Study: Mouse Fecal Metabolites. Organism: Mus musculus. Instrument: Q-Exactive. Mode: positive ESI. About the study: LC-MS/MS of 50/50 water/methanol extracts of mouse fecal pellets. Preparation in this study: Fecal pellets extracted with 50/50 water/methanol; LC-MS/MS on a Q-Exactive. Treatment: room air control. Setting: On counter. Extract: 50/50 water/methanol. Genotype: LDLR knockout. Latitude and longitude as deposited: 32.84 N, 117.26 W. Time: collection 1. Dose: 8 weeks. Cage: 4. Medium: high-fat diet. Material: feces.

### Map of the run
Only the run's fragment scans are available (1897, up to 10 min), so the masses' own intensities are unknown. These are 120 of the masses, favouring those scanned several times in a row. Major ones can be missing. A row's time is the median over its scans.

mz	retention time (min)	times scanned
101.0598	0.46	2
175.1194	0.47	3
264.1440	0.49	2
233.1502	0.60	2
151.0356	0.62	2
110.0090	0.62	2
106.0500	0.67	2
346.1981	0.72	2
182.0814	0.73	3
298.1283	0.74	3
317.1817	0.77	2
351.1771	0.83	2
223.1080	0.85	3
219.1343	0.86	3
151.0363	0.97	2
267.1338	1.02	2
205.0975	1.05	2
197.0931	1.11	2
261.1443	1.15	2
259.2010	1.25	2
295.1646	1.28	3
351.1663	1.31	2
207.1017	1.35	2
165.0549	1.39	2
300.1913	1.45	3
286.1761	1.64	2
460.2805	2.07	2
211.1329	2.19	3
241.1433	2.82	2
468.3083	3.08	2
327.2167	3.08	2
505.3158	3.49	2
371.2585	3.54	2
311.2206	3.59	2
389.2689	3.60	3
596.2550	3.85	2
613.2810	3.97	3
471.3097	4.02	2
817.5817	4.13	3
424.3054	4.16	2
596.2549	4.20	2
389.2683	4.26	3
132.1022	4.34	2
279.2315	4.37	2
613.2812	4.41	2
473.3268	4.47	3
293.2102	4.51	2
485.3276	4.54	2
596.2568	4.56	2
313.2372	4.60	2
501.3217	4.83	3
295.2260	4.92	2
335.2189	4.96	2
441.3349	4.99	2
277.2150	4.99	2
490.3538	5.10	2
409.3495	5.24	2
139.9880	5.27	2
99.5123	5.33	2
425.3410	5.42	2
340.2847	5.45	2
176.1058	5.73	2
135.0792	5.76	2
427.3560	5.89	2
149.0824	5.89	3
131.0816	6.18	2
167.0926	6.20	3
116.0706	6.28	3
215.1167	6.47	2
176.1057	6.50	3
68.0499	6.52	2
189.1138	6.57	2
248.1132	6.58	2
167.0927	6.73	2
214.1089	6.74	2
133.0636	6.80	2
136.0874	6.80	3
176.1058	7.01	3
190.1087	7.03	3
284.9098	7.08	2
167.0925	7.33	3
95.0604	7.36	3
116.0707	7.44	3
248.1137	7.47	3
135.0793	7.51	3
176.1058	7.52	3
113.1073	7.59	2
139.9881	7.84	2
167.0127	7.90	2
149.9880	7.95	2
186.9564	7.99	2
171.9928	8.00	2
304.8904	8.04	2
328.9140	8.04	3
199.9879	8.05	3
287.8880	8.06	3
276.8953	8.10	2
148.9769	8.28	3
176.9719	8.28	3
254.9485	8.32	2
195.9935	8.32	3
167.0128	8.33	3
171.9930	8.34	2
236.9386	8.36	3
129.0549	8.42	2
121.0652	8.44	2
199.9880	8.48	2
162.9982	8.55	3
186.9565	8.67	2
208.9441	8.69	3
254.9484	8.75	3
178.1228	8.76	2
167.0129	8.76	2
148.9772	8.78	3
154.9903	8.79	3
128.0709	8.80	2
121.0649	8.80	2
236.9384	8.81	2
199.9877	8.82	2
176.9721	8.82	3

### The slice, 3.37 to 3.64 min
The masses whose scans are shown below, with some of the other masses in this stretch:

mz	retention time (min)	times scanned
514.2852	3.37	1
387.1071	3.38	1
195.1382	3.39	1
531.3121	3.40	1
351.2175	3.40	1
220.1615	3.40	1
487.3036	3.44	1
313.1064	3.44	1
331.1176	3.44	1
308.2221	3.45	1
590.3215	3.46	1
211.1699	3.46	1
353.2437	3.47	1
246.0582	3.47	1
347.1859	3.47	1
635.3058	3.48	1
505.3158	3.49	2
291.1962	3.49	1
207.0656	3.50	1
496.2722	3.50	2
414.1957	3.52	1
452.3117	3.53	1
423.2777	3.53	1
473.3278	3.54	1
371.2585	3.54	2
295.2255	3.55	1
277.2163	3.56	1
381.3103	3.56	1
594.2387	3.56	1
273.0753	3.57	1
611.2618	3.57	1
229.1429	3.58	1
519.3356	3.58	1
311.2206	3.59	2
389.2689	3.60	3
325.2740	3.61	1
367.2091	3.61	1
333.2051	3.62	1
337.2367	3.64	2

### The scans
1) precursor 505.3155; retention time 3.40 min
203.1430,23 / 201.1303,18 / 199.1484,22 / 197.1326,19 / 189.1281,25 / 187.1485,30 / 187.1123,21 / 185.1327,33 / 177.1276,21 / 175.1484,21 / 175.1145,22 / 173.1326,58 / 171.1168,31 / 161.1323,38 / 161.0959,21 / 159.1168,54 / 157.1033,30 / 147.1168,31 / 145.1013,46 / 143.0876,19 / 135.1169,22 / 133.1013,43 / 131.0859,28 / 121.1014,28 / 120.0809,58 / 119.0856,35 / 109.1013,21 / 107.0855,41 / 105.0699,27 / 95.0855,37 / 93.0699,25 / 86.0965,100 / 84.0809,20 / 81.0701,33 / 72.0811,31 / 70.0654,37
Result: Formula only (level 4): C28H39F3N4O, [M+H]+.
Peak formulas, by exact mass:
  203.1430 C14H19O+
  189.1281 C13H17O+
  187.1123 C13H15O+
  177.1276 C12H17O+
  161.1323 C12H17+
  161.0959 C11H13O+
  159.1168 C12H15+
  157.1033 C9H14FO+
  143.0876 C8H12FO+
  109.1013 C8H13+
  95.0855 C7H11+
  86.0965 C5H12N+
  84.0809 C5H10N+
  81.0701 C6H9+
  72.0811 C4H10N+
  70.0654 C4H8N+

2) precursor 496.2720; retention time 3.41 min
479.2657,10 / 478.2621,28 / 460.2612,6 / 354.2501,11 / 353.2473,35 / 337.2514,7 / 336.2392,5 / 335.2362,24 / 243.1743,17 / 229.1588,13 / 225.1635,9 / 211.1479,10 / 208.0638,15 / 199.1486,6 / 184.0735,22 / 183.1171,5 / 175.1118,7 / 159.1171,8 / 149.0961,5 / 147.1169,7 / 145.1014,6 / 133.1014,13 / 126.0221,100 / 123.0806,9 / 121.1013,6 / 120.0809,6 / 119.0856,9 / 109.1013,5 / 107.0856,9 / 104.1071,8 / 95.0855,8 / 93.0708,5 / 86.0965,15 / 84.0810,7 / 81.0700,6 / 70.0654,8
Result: Composition C26H42NO6S+; not identified further. Confidence 1.00. Likely class: Steroids and steroid derivatives.
Peak formulas, by exact mass:
  478.2621 C26H40NO5S+ (H2O lost)
  353.2473 C24H33O2+
  337.2514 C24H33O+
  335.2362 C24H31O+
  243.1743 C17H23O+
  229.1588 C16H21O+
  225.1635 C17H21+
  211.1479 C16H19+
  208.0638 C7H14NO4S+
  199.1486 C15H19+
  183.1171 C14H15+
  175.1118 C12H15O+
  159.1171 C12H15+
  149.0961 C10H13O+
  147.1169 C11H15+
  145.1014 C11H13+
  133.1014 C10H13+
  126.0221 C2H8NO3S+
  123.0806 C8H11O+
  120.0809 C8H10N+
  119.0856 C9H11+
  109.1013 C8H13+
  107.0856 C8H11+
  104.1071 C5H14NO+
  95.0855 C7H11+
  93.0708 C7H9+
  86.0965 C5H12N+
  84.0810 C5H10N+
  81.0700 C6H9+
  70.0654 C4H8N+

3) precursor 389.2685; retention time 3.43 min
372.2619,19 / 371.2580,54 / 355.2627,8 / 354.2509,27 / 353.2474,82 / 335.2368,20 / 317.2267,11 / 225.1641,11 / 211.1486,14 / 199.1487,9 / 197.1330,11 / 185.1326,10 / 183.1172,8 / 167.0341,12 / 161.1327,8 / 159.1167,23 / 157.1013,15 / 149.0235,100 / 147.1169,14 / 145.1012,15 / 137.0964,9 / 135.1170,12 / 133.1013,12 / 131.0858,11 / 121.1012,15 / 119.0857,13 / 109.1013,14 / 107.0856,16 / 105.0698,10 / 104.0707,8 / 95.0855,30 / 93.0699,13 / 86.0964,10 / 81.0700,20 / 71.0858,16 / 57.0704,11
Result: Level 4: C24H37O4+.
Peak formulas, by exact mass:
  371.2580 C24H35O3+ (H2O lost)
  353.2474 C24H33O2+ (2 H2O lost)
  335.2368 C24H31O+ (3 H2O lost)
  317.2267 C24H29+
  225.1641 C17H21+ (C7H16O4 lost)
  211.1486 C16H19+ (C8H18O4 lost)
  199.1487 C15H19+ (C9H18O4 lost)
  197.1330 C15H17+ (C9H20O4 lost)
  185.1326 C14H17+
  183.1172 C14H15+
  167.0341 C8H7O4+
  161.1327 C12H17+
  159.1167 C12H15+
  157.1013 C12H13+
  149.0235 C8H5O3+
  147.1169 C11H15+
  145.1012 C11H13+
  137.0964 C9H13O+
  135.1170 C10H15+
  133.1013 C10H13+
  131.0858 C10H11+
  119.0857 C9H11+
  109.1013 C8H13+
  107.0856 C8H11+
  105.0698 C8H9+
  95.0855 C7H11+
  93.0699 C7H9+
  81.0700 C6H9+
  71.0858 C5H11+
  57.0704 C4H9+

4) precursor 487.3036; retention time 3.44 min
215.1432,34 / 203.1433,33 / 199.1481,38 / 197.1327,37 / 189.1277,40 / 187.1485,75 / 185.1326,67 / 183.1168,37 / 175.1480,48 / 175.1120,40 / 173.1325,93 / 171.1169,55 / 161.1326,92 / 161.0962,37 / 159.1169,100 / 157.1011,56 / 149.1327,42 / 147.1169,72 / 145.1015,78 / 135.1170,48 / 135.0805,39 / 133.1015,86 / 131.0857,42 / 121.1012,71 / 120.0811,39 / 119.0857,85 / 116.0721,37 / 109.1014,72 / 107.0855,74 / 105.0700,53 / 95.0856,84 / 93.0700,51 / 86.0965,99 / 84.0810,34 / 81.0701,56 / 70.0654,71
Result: Appears at about the same time as scan 1, and the two masses fit one molecule, C28H39F3N4O, as [M+H]+ there and [M+H-H2O]+ here. Going by this scan only: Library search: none. No confident formula. By mass alone: 173.1325 C13H17+, 171.1169 C13H15+, 161.1326 C12H17+, 159.1169 C12H15+, 157.1011 C12H13+, 149.1327 C11H17+, 147.1169 C11H15+, 145.1015 C11H13+, 135.1170 C10H15+, 133.1015 C10H13+, 131.0857 C10H11+, 120.0811 C8H10N+, 119.0857 C9H11+, 109.1014 C8H13+, 107.0855 C8H11+, 105.0700 C8H9+, 95.0856 C7H11+, 93.0700 C7H9+, 86.0965 C5H12N+, 84.0810 C5H10N+, 81.0701 C6H9+, 70.0654 C4H8N+. Commonly read as 120.0811 (phenylalanine immonium), 86.0965 (leucine or isoleucine immonium), 84.0810 (lysine or pipecolate immonium), though other structures fit.

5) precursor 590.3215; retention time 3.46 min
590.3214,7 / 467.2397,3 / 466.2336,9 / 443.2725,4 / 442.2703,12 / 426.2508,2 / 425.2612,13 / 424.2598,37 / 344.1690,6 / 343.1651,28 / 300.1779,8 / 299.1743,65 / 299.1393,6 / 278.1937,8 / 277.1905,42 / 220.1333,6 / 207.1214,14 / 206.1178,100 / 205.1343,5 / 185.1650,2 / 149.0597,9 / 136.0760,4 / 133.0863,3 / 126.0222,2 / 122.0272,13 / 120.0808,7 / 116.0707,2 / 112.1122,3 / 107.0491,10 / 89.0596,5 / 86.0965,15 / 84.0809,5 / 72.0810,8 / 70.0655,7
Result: Ion formula probably C30H50NNaO7P+. The call may need more than this one scan. Confidence 0.57.
Peak formulas, by exact mass:
  590.3214 C30H50NNaO7P+ precursor
  299.1743 C14H29NaO3P+
  220.1333 C13H18NO2+
  206.1178 C12H16NO2+
  149.0597 C9H9O2+
  136.0760 C8H10NO+
  120.0808 C8H10N+
  107.0491 C7H7O+
  86.0965 C5H12N+
  84.0809 C5H10N+
  72.0810 C4H10N+
  70.0655 C4H8N+

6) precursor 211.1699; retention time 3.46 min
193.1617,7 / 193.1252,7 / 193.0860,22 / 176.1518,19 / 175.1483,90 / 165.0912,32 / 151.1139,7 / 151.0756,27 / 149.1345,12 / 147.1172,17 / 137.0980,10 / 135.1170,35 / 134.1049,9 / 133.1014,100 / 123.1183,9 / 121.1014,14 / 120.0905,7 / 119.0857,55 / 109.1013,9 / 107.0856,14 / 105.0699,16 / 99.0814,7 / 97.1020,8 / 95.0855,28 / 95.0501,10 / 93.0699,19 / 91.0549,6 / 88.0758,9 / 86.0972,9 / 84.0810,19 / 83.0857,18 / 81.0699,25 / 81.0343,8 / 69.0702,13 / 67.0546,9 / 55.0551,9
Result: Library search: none. No confident formula. Mass differences fit 2 H2O to 175.1483. By mass alone: 135.1170 C10H15+, 123.1183 C9H15+, 109.1013 C8H13+, 107.0856 C8H11+, 99.0814 C6H11O+, 97.1020 C7H13+, 95.0855 C7H11+, 95.0501 C6H7O+, 93.0699 C7H9+, 83.0857 C6H11+, 81.0699 C6H9+, 81.0343 C5H5O+, 69.0702 C5H9+, 67.0546 C5H7+, 55.0551 C4H7+.

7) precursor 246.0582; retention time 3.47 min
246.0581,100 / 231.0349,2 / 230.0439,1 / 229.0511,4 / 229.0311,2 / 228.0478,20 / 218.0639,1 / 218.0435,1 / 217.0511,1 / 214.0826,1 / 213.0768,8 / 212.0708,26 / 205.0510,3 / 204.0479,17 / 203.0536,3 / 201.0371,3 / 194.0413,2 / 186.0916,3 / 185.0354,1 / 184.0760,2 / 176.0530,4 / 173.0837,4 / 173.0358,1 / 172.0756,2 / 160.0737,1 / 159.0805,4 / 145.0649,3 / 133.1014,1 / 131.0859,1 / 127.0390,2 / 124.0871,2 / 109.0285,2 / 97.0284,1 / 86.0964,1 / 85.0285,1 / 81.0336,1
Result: Ion C13H12NO2S+, likely [M+H]+ of C13H11NO2S; structure open. Confidence 0.98.
Peak formulas, by exact mass:
  246.0581 C13H12NO2S+ precursor
  229.0311 C13H9O2S+ (NH3 lost)
  228.0478 C13H10NOS+ (H2O lost)
  218.0639 C12H12NOS+ (CO lost)
  212.0708 C13H10NO2+ (H2S lost)
  204.0479 C11H10NOS+ (C2H2O lost)
  203.0536 C12H11OS+ (HNCO lost)
  201.0371 C12H9OS+ (CH3NO lost)
  186.0916 C12H12NO+ (COS lost)
  184.0760 C12H10NO+ (CH2OS lost)
  176.0530 C10H10NS+ (C3H2O2 lost)
  172.0756 C11H10NO+ (C2H2OS lost)
  159.0805 C11H11O+ (C2HNOS lost)
  145.0649 C10H9O+ (C3H3NOS lost)
  109.0285 C6H5O2+ (C7H7NS lost)
  81.0336 C5H5O+ (C8H7NOS lost)

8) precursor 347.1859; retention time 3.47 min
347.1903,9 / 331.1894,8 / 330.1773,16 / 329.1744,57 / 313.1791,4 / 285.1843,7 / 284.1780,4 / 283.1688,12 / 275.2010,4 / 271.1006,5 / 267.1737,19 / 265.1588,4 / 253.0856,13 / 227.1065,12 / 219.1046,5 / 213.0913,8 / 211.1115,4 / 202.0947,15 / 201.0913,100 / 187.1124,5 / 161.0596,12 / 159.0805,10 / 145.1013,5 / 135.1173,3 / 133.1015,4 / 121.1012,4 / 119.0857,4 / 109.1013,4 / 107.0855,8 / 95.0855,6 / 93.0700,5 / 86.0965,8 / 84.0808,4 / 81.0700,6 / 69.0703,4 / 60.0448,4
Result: Composition C20H27O5+; not identified further. Confidence 1.00.
Peak formulas, by exact mass:
  329.1744 C20H25O4+ (H2O lost)
  285.1843 C19H25O2+ (CH2O3 lost)
  283.1688 C19H23O2+ (CH2O2 + H2O lost)
  275.2010 C18H27O2+ (C2O3 lost)
  267.1737 C19H23O+ (CH4O4 lost)
  227.1065 C15H15O2+ (C5H12O3 lost)
  213.0913 C14H13O2+ (C6H14O3 lost)
  201.0913 C13H13O2+ (C7H14O3 lost)
  187.1124 C13H15O+ (C7H12O4 lost)
  161.0596 C10H9O2+ (C10H18O3 lost)
  159.0805 C11H11O+ (C9H16O4 lost)
  145.1013 C11H13+
  119.0857 C9H11+
  109.1013 C8H13+
  107.0855 C8H11+
  95.0855 C7H11+
  93.0700 C7H9+
  81.0700 C6H9+

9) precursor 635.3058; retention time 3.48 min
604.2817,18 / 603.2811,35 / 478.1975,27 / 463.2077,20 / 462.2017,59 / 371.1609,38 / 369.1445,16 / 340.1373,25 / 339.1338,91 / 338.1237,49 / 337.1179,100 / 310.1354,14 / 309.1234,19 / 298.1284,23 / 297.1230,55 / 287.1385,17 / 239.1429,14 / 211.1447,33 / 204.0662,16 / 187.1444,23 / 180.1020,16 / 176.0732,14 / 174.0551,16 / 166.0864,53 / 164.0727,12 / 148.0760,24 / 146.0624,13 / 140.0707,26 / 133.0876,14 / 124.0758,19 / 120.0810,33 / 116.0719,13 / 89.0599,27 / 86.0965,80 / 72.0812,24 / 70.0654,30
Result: Ion C34H43N4O8+, likely [M+H]+ of C34H42N4O8; structure open. Confidence 0.90. Likely class: Tetrapyrroles and derivatives.
Peak formulas, by exact mass:
  603.2811 C33H39N4O7+ (CH4O lost)
  478.1975 C26H28N3O6+ (C8H15NO2 lost)
  462.2017 C26H28N3O5+ (C8H15NO3 lost)
  371.1609 C20H23N2O5+
  369.1445 C20H21N2O5+
  339.1338 C19H19N2O4+
  337.1179 C19H17N2O4+
  310.1354 C21H16N3+
  309.1234 C18H17N2O3+
  297.1230 C17H17N2O3+
  287.1385 C16H19N2O3+
  239.1429 C17H19O+
  211.1447 C11H19N2O2+
  204.0662 C11H10NO3+
  187.1444 C9H19N2O2+
  180.1020 C10H14NO2+
  174.0551 C10H8NO2+
  166.0864 C9H12NO2+
  148.0760 C9H10NO+
  140.0707 C7H10NO2+
  124.0758 C7H10NO+
  120.0810 C8H10N+
  116.0719 C5H10NO2+
  86.0965 C5H12N+
  72.0812 C4H10N+
  70.0654 C4H8N+
Possible structures for C34H42N4O8 [M+H]+ (probability):
  0.12 CCC1=C(C)C(Cc2[nH]c(C3c4[nH]c(CC5NC(=O)C(C)=C5CCO)c(C)c4C(=O)C3C(=O)OC)c(CCC(=O)O)c2C)NC1=O (in silico)
  0.88 something else

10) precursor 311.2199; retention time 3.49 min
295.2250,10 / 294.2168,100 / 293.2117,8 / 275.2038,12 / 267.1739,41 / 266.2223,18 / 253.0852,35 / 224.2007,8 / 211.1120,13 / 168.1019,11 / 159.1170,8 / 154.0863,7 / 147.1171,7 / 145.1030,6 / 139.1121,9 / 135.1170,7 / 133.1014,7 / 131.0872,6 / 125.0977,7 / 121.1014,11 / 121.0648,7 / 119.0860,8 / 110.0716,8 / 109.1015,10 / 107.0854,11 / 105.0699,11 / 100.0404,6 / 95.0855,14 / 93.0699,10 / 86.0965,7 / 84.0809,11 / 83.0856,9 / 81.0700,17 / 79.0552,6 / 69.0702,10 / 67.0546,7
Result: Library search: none. No confident formula. By mass alone: 147.1171 C11H15+, 135.1170 C10H15+, 133.1014 C10H13+, 119.0860 C9H11+, 109.1015 C8H13+, 107.0854 C8H11+, 105.0699 C8H9+, 100.0404 C4H6NO2+, 95.0855 C7H11+, 93.0699 C7H9+, 86.0965 C5H12N+, 84.0809 C5H10N+, 83.0856 C6H11+, 81.0700 C6H9+, 79.0552 C6H7+, 69.0702 C5H9+, 67.0546 C5H7+.

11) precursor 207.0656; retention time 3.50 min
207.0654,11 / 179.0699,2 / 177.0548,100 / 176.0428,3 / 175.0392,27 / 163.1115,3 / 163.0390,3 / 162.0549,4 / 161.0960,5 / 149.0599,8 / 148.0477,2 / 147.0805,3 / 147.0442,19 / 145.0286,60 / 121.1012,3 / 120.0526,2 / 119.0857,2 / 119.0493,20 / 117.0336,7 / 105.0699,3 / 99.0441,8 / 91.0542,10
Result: Composition C11H11O4+; not identified further. Possibly formed in the source. Confidence 1.00.
Peak formulas, by exact mass:
  207.0654 C11H11O4+ precursor
  177.0548 C10H9O3+ (CH2O lost)
  175.0392 C10H7O3+ (CH4O lost)
  149.0599 C9H9O2+ (C2H2O2 lost)
  147.0442 C9H7O2+ (C2H4O2 lost)
  145.0286 C9H5O2+ (C2H6O2 lost)
  119.0493 C8H7O+ (C3H4O3 lost)
  117.0336 C8H5O+ (C3H6O3 lost)
  99.0441 C5H7O2+ (C6H4O2 lost)
  91.0542 C7H7+ (C4H4O4 lost)

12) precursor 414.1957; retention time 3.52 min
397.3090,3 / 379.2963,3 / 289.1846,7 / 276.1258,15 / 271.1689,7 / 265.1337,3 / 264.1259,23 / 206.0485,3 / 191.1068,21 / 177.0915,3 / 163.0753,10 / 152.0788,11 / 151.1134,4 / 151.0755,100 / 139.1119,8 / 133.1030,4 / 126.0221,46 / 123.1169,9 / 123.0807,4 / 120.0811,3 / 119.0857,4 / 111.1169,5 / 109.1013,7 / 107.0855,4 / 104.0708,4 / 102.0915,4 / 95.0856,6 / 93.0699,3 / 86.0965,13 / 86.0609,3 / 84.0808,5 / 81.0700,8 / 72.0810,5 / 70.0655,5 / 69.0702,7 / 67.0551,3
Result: Ion C20H32NO6S+, likely [M+H]+ of C20H31NO6S; structure open. Confidence 0.97. Likely class: Benzopyrans.
Peak formulas, by exact mass:
  289.1846 C15H29O3S+ (C5H3NO3 lost)
  276.1258 C12H22NO4S+ (C8H10O2 lost)
  271.1689 C18H23O2+
  264.1259 C11H22NO4S+ (C9H10O2 lost)
  191.1068 C12H15O2+
  163.0753 C10H11O2+
  151.0755 C9H11O2+
  139.1119 C9H15O+
  126.0221 C2H8NO3S+
  123.1169 C9H15+
  123.0807 C8H11O+
  111.1169 C8H15+
  109.1013 C8H13+
  107.0855 C8H11+
  104.0708 C4H10NO2+
  95.0856 C7H11+
  86.0965 C5H12N+
  84.0808 C5H10N+
  81.0700 C6H9+
  72.0810 C4H10N+
  70.0655 C4H8N+
  69.0702 C5H9+
Possible structures for C20H31NO6S [M+H]+ (probability):
  0.21 Cc1c(O)cc2c(c1C)OC(C)(CCCC(C)C(=O)NCCS(=O)(=O)O)CC2 (in silico)
  0.79 something else

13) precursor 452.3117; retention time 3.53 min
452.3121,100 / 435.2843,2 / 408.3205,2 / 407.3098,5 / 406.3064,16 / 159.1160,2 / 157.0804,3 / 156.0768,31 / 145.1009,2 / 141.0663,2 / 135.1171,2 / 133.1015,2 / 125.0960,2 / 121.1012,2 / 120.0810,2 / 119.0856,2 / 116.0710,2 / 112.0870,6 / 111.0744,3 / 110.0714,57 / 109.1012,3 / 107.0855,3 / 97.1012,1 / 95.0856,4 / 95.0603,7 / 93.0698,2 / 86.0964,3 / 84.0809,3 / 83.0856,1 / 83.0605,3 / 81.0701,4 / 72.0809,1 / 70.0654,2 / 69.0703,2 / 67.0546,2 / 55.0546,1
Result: Ion C24H42N3O5+, likely [M+H]+ of C24H41N3O5; structure open. Confidence 0.88.
Peak formulas, by exact mass:
  452.3121 C24H42N3O5+ precursor
  406.3064 C23H40N3O3+ (CH2O2 lost)
  156.0768 C6H10N3O2+
  112.0870 C5H10N3+
  110.0714 C5H8N3+
  109.1012 C8H13+
  107.0855 C8H11+
  95.0856 C7H11+
  95.0603 C5H7N2+
  86.0964 C5H12N+
  84.0809 C5H10N+
  83.0605 C4H7N2+
  81.0701 C6H9+
  70.0654 C4H8N+
Possible structures for C24H41N3O5 [M+H]+ (probability):
  0.09 O=C(O)CCCCCCCCCCCCCCCCC(=O)NC(Cc1cnc[nH]1)C(=O)O (in silico)
  0.05 O=C(CCCCCCCC1OC1CCCCCCCCO)NC(Cc1cnc[nH]1)C(=O)O (in silico)
  0.86 something else

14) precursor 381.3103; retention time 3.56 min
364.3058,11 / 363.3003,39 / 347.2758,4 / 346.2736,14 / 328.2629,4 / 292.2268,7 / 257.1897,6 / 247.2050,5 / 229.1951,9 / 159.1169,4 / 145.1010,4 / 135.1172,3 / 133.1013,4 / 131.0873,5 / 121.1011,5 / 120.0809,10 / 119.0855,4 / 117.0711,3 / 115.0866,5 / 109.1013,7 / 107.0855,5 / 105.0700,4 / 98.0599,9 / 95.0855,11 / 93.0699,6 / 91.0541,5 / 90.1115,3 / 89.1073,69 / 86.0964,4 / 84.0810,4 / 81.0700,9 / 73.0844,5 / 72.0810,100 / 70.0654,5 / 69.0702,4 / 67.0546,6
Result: Ion C22H41N2O3+, likely [M+H]+ of C22H40N2O3; structure open. Confidence 0.81.
Peak formulas, by exact mass:
  363.3003 C22H39N2O2+ (H2O lost)
  346.2736 C22H36NO2+ (H2O + NH3 lost)
  292.2268 C18H30NO2+ (C4H11NO lost)
  247.2050 C17H27O+ (C5H14N2O2 lost)
  120.0809 C8H10N+
  119.0855 C9H11+
  115.0866 C5H11N2O+
  109.1013 C8H13+
  107.0855 C8H11+
  98.0599 C5H8NO+
  95.0855 C7H11+
  93.0699 C7H9+
  91.0541 C7H7+
  89.1073 C4H13N2+
  86.0964 C5H12N+
  84.0810 C5H10N+
  81.0700 C6H9+
  72.0810 C4H10N+
  70.0654 C4H8N+
  69.0702 C5H9+
  67.0546 C5H7+
Possible structures for C22H40N2O3 [M+H]+ (probability):
  0.11 CCCCCC(O)C=CC1CCC(=O)C1CCCCC(=O)NCCCCN (in silico)
  0.89 something else

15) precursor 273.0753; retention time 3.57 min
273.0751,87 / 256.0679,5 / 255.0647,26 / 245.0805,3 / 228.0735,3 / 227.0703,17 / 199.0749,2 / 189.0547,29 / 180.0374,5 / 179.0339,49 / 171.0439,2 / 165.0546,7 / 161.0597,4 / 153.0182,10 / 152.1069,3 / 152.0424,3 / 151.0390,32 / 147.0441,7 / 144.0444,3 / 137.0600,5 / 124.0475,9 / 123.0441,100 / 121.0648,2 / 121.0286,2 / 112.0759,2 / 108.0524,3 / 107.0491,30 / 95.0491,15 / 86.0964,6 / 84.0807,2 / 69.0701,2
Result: [M+H]+ of C15H12O5; best candidate, uncertain: BIDD:ER0071, O=C1c2c(O)cc(O)cc2OCC1c1ccc(O)cc1. Confidence 0.51. Likely class: Isoflavonoids.
Peak formulas, by exact mass:
  273.0751 C15H13O5+ precursor
  255.0647 C15H11O4+ (H2O lost)
  227.0703 C14H11O3+ (CH2O2 lost)
  189.0547 C11H9O3+ (C4H4O2 lost)
  179.0339 C9H7O4+ (C6H6O lost)
  165.0546 C9H9O3+ (C6H4O2 lost)
  153.0182 C7H5O4+ (C8H8O lost)
  151.0390 C8H7O3+ (C7H6O2 lost)
  147.0441 C9H7O2+ (C6H6O3 lost)
  137.0600 C8H9O2+ (C7H4O3 lost)
  123.0441 C7H7O2+ (C8H6O3 lost)
  107.0491 C7H7O+ (C8H6O4 lost)
  95.0491 C6H7O+ (C9H6O4 lost)
Possible structures for C15H12O5 [M+H]+ (probability):
  0.51 BIDD:ER0071, O=C1c2c(O)cc(O)cc2OCC1c1ccc(O)cc1
  0.18 6-Hydroxydihydrodaidzein, O=C1c2cc(O)c(O)cc2OCC1c1ccc(O)cc1
  0.05 8-Hydroxydihydrodaidzein, O=C1c2ccc(O)c(O)c2OCC1c1ccc(O)cc1
  0.04 7,8-dihydroxy-3-(4-hydroxyphenyl)-3,4-dihydrochromen-2-one, O=C1Oc2c(ccc(O)c2O)CC1c1ccc(O)cc1
  0.22 something else

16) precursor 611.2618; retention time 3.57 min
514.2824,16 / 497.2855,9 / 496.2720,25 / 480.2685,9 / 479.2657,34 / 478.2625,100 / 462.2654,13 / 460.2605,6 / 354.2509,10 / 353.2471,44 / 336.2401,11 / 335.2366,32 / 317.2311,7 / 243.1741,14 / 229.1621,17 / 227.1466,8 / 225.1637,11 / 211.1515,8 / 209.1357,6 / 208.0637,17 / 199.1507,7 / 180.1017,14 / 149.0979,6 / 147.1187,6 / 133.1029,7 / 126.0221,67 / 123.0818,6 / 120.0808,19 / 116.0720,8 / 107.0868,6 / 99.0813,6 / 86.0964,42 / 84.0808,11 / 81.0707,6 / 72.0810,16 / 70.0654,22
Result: Ion C26H47N2O10S2+, likely [M+NH4]+ of C26H43NO10S2; structure open. Confidence 0.91. Likely class: Steroids and steroid derivatives.
Peak formulas, by exact mass:
  514.2824 C26H44NO7S+ (H3NO3S lost)
  497.2855 C25H41N2O8+
  243.1741 C17H23O+
  229.1621 C13H25OS+
  227.1466 C13H23OS+
  225.1637 C17H21+
  211.1515 C13H23S+
  209.1357 C13H21S+
  208.0637 C7H14NO4S+
  199.1507 C12H23S+
  180.1017 C10H14NO2+
  126.0221 C2H8NO3S+
  123.0818 C8H11O+
  120.0808 C8H10N+
  116.0720 C5H10NO2+
  107.0868 C8H11+
  99.0813 C6H11O+
  86.0964 C5H12N+
  84.0808 C5H10N+
  81.0707 C6H9+
  72.0810 C4H10N+
  70.0654 C4H8N+
Possible structures for C26H43NO10S2 [M+NH4]+ (probability):
  0.10 Taurocholenate sulfate, CC(C=CC(=O)NCCS(=O)(=O)O)C1CCC2C3C(O)CC4CC(OS(=O)(=O)O)CCC4(C)C3CC(O)C12C
  0.07 CC(CCC(=O)NCCS(=O)(=O)O)C1CCC2C3C(OS(=O)(=O)O)CC4CC(=O)CCC4(C)C3CC(O)C12C (in silico)
  0.04 CC(CCC(=O)NCCS(=O)(=O)O)C1CCC2C3C(O)CC4CC(=O)CCC4(C)C3CC(OS(=O)(=O)O)C12C (in silico)
  0.79 something else

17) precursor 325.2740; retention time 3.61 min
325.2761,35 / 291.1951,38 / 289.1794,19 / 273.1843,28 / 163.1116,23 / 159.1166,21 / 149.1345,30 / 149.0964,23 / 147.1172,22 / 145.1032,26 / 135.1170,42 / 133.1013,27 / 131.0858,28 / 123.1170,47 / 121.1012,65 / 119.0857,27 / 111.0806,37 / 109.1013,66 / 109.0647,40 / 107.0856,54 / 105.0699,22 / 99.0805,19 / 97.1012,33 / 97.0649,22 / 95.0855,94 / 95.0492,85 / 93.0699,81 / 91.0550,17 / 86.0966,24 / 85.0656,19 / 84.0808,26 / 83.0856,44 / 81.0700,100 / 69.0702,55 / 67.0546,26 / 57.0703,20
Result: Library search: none. No confident formula. By mass alone: 135.1170 C10H15+, 123.1170 C9H15+, 119.0857 C9H11+, 109.1013 C8H13+, 107.0856 C8H11+, 105.0699 C8H9+, 97.1012 C7H13+, 95.0855 C7H11+, 93.0699 C7H9+, 91.0550 C7H7+, 86.0966 C5H12N+, 85.0656 C5H9O+, 84.0808 C5H10N+, 83.0856 C6H11+, 81.0700 C6H9+, 69.0702 C5H9+, 67.0546 C5H7+, 57.0703 C4H9+. Commonly read as 91.0550 (benzyl or tropylium), 86.0966 (leucine or isoleucine immonium), 84.0808 (lysine or pipecolate immonium), though other structures fit.

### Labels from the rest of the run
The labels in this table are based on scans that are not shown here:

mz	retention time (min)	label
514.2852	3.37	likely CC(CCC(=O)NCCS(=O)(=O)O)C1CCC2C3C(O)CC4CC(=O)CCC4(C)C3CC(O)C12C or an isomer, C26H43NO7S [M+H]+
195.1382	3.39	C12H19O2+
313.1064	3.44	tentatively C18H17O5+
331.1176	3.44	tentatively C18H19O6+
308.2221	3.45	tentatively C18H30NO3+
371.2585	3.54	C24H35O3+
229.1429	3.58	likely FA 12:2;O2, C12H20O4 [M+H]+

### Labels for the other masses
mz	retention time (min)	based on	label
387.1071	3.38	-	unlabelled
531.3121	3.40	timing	probably [M+NH4]+ of the molecule that gives 514.2852 (C26H43NO7S)
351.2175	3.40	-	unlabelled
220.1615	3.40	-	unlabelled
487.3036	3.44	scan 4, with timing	probably [M+H-H2O]+ of the molecule that gives 505.3158 (C28H39F3N4O)
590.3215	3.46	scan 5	tentatively C30H50NNaO7P+
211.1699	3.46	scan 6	unlabelled
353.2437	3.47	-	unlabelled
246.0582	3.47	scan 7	probably C13H11NO2S [M+H]+
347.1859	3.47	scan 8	C20H27O5+
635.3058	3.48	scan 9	probably C34H42N4O8 [M+H]+
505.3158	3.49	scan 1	probably C28H39F3N4O [M+H]+
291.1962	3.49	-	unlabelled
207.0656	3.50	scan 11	C11H11O4+
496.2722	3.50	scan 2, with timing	C26H42NO6S+, though it may just be [M+2Na-H]+ of the molecule that gives 452.3117 (C24H41N3O5)
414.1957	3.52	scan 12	probably C20H31NO6S [M+H]+
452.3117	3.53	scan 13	probably C24H41N3O5 [M+H]+
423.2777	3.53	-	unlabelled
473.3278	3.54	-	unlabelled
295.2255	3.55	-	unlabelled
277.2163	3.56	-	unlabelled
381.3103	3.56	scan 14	probably C22H40N2O3 [M+H]+
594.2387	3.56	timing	probably [M+H]+ of the molecule that gives 611.2618 (C26H43NO10S2)
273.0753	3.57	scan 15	tentatively BIDD:ER0071, C15H12O5 [M+H]+
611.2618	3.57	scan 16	probably C26H43NO10S2 [M+NH4]+
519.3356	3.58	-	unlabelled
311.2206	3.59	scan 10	unlabelled
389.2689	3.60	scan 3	C24H37O4+
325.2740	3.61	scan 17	unlabelled
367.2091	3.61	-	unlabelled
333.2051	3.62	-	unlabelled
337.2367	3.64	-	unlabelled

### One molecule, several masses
- At 3.37 min, 2 masses probably come from one molecule, likely CC(CCC(=O)NCCS(=O)(=O)O)C1CCC2C3C(O)CC4CC(=O)CCC4(C)C3CC(O)C12C or an isomer (C26H43NO7S): 514.2852 [M+H]+ and 531.3121 [M+NH4]+.
- At 3.49 min, 2 masses probably come from one molecule, C28H39F3N4O: 505.3158 [M+H]+ and 487.3036 [M+H-H2O]+.
- At 3.57 min, 2 masses probably come from one molecule, C26H43NO10S2: 611.2618 [M+NH4]+ and 594.2387 [M+H]+.